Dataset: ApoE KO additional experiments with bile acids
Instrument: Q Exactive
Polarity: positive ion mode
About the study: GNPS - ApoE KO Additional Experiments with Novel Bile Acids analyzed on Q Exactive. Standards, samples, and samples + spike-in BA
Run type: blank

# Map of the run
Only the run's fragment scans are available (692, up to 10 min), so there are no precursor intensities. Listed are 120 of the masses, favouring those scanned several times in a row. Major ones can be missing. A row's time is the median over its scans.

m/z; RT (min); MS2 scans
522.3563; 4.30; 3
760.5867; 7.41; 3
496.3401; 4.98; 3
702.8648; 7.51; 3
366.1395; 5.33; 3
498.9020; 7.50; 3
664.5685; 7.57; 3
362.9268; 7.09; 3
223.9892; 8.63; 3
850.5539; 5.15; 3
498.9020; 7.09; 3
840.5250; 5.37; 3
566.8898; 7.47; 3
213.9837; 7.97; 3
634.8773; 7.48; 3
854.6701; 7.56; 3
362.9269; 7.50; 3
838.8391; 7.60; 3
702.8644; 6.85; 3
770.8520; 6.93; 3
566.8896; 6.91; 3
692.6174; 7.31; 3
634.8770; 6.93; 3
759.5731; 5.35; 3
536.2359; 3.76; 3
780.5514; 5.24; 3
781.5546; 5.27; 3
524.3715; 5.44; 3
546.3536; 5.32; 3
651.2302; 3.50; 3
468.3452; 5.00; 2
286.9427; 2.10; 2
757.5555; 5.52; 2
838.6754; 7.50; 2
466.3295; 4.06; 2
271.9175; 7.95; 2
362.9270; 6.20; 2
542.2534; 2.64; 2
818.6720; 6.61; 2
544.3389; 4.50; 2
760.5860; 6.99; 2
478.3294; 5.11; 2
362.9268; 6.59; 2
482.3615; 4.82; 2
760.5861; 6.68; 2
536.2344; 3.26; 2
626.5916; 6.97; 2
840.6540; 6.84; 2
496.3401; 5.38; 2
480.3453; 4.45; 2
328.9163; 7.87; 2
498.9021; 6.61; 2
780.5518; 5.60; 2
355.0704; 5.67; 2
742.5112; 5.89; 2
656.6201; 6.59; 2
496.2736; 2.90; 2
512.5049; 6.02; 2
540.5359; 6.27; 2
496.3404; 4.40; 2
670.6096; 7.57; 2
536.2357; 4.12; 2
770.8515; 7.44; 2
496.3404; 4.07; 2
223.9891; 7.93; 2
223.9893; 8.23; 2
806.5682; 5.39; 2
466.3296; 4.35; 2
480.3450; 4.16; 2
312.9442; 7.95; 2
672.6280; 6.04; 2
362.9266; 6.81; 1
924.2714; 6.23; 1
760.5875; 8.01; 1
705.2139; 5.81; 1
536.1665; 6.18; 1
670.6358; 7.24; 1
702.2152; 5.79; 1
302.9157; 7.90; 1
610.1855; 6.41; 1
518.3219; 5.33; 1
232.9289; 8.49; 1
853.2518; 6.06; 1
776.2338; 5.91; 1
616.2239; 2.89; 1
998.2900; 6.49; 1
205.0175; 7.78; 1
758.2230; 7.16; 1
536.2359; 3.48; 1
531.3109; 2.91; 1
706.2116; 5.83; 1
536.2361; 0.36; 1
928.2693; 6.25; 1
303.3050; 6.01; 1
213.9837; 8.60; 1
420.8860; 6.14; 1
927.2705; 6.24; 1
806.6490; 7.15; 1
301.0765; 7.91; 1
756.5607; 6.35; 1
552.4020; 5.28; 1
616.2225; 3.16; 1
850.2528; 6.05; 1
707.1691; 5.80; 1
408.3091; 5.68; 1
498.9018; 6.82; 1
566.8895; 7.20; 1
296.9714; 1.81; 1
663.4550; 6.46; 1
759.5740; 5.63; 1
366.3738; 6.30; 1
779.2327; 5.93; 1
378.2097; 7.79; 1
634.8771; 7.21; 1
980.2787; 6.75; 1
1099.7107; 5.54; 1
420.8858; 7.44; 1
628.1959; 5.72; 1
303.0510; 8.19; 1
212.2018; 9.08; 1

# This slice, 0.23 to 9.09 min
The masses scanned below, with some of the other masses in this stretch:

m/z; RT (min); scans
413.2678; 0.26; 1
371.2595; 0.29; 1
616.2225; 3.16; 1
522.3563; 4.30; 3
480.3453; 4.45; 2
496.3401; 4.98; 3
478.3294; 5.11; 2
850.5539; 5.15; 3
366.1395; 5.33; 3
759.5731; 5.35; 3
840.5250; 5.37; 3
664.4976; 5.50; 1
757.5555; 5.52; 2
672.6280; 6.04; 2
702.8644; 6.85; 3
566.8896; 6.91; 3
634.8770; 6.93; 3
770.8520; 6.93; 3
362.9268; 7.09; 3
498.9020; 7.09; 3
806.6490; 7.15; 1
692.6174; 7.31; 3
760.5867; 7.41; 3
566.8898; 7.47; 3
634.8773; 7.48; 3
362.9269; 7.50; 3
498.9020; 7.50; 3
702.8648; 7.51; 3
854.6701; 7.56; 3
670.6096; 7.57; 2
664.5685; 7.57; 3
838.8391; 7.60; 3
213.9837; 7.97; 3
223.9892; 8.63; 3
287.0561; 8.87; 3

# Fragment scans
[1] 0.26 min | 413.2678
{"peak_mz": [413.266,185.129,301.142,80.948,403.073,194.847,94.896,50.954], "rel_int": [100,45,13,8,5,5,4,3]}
Composition C24H38NaO4+; not identified further. This ion alone may not settle the call.

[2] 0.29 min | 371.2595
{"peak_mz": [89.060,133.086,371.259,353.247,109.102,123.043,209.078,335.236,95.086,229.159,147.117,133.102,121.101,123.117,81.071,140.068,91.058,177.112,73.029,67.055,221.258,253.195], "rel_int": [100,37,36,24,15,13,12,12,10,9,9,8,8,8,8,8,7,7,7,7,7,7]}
Ion formula probably C24H35O3+.
Annotated peaks: 67.055: C5H7+; 73.029: C3H5O2+; 81.071: C6H9+; 95.086: C7H11+; 109.102: C8H13+; 121.101: C9H13+; 123.117: C9H15+; 133.102: C10H13+; 147.117: C11H15+; 229.159: C16H21O+ (loss of C8H14O2); 253.195: C19H25+ (loss of C5H10O3); 371.259: C24H35O3+ (precursor)

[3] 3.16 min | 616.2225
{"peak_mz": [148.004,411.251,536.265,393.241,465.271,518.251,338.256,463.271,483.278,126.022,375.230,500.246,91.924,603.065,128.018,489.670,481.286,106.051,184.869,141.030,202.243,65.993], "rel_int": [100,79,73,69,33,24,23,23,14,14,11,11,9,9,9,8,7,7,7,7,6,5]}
Ion formula probably C26H43NNaO10S2+. This ion alone may not settle the call.
Annotated peaks: 106.051: C3H8NO3+; 126.022: C2H8NO3S+; 411.251: C24H36NaO4+; 465.271: C22H41O10+ (loss of C4H2NNaS2); 536.265: C26H43NNaO7S+ (loss of SO3)

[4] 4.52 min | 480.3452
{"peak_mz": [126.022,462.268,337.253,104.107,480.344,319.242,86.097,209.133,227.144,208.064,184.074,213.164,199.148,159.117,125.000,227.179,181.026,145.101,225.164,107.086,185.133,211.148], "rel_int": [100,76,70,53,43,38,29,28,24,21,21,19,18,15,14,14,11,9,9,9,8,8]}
Ion formula probably C24H51NO6P+.
Annotated peaks: 86.097: C5H12N+; 104.107: C5H14NO+; 107.086: C8H11+; 125.000: C2H6O4P+; 145.101: C11H13+; 159.117: C12H15+; 181.026: C5H10O5P+; 184.074: C5H15NO4P+; 185.133: C14H17+; 199.148: C15H19+; 209.133: C16H17+; 211.148: C16H19+; 213.164: C16H21+; 225.164: C17H21+; 227.144: C16H19O+; 337.253: C17H38O4P+ (loss of C7H13NO2); 480.344: C24H51NO6P+ (precursor)

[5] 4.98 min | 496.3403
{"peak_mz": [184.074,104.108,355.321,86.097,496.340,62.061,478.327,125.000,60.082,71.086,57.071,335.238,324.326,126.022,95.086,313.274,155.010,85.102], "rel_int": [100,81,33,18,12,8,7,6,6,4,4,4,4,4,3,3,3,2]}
Composition C24H51NO7P+; not identified further. Class: Glycerophospholipids.
Annotated peaks: 57.071: C4H9+; 60.082: C3H10N+; 62.061: C2H8NO+; 71.086: C5H11+; 86.097: C5H12N+; 104.108: C5H14NO+; 125.000: C2H6O4P+; 184.074: C5H15NO4P+; 355.321: C22H43O3+ (loss of C2H8NO4P); 496.340: C24H51NO7P+ (precursor)

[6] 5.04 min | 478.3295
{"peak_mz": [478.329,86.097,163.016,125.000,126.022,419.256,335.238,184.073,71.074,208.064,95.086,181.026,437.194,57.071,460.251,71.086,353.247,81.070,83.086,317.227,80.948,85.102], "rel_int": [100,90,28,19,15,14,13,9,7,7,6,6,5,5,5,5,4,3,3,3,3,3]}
A weak lead: LPC 16:0, C24H50NO7P, [M+H-H2O]+.
Annotated peaks: 57.071: C4H9+; 71.086: C5H11+; 86.097: C5H12N+; 95.086: C7H11+; 125.000: C2H6O4P+; 163.016: C5H8O4P+; 181.026: C5H10O5P+; 184.073: C5H15NO4P+; 353.247: C17H38O5P+ (loss of C7H11NO); 419.256: C21H40O6P+ (loss of C3H9N); 478.329: C24H49NO6P+ (precursor)

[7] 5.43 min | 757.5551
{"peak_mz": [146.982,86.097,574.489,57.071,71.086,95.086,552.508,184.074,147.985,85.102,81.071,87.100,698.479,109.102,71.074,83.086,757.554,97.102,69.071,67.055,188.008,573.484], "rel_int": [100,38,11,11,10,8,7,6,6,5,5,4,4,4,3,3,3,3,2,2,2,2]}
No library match. No formula scored well. Small ions: 95.086 C7H11+, 86.097 C5H12N+, 85.102 C6H13+, 81.071 C6H9+, 71.086 C5H11+, 57.071 C4H9+.

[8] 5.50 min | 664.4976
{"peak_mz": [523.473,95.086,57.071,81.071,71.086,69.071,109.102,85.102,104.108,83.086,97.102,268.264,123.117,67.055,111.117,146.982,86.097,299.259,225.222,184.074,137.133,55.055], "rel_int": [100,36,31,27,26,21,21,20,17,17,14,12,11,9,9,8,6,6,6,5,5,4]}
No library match. Candidate ion formulas, none certain: C35H70NO10+ 0.23. Small ions: 137.133 C10H17+, 123.117 C9H15+, 111.117 C8H15+, 109.102 C8H13+, 104.108 C5H14NO+, 97.102 C7H13+, 95.086 C7H11+, 86.097 C5H12N+, 85.102 C6H13+, 83.086 C6H11+, 81.071 C6H9+, 71.086 C5H11+, 69.071 C5H9+, 67.055 C5H7+, 57.071 C4H9+. Often a marker: 104.108 (choline); isomers are possible.

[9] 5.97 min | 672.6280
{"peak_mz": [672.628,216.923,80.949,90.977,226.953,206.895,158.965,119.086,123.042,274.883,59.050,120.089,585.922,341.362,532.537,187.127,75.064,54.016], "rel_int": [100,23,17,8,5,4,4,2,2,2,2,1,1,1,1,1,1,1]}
Likely inorganic or metal-containing ion.

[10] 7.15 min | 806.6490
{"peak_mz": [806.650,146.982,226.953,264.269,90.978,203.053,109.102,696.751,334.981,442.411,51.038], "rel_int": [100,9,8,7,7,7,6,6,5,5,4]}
Ion formula probably C46H89NNaO8+.

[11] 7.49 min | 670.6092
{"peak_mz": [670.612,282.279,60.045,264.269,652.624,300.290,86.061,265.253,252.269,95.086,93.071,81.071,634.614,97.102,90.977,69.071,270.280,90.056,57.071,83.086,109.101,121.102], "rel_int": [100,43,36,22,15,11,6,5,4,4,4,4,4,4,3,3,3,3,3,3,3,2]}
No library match. Candidate ion formulas, none certain: C39H80N3O5+ 0.12. Small ions: 121.102 C9H13+, 109.101 C8H13+, 97.102 C7H13+, 95.086 C7H11+, 93.071 C7H9+, 90.056 C3H8NO2+, 86.061 C4H8NO+, 83.086 C6H11+, 81.071 C6H9+, 69.071 C5H9+, 60.045 C2H6NO+, 57.071 C4H9+.

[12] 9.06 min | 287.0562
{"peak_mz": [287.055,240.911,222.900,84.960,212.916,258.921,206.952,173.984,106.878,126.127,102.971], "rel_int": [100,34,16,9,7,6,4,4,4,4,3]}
Likely inorganic or metal-containing ion.

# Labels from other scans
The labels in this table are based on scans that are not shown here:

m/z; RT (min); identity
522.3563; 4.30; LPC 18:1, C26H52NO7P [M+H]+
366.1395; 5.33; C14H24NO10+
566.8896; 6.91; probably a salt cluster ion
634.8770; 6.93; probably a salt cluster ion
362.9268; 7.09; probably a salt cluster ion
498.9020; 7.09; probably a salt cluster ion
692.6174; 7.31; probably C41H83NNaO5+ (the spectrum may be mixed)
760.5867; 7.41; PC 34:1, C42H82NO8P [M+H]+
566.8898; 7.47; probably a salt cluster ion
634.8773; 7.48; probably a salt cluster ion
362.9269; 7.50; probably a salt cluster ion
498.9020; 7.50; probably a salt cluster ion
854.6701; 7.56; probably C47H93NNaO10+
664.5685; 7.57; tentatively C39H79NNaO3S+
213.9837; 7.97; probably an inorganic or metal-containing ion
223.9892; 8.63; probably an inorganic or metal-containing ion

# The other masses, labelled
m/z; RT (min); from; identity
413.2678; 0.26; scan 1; probably C24H38NaO4+
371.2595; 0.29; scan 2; tentatively C24H35O3+
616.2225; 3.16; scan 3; tentatively C26H43NNaO10S2+
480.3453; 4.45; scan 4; tentatively C24H51NO6P+
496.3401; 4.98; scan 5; C24H51NO7P+
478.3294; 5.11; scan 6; tentatively LPC 16:0, C24H50NO7P [M+H-H2O]+
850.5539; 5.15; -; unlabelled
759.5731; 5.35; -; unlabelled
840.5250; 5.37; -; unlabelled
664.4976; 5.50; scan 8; unlabelled
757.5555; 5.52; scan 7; unlabelled
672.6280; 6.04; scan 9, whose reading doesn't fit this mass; unlabelled
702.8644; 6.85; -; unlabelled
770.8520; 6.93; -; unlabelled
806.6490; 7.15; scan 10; tentatively C46H89NNaO8+
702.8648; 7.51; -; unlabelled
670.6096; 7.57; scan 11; unlabelled
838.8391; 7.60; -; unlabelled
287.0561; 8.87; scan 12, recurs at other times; probably an inorganic or metal-containing ion (perhaps background, or a peak's tail)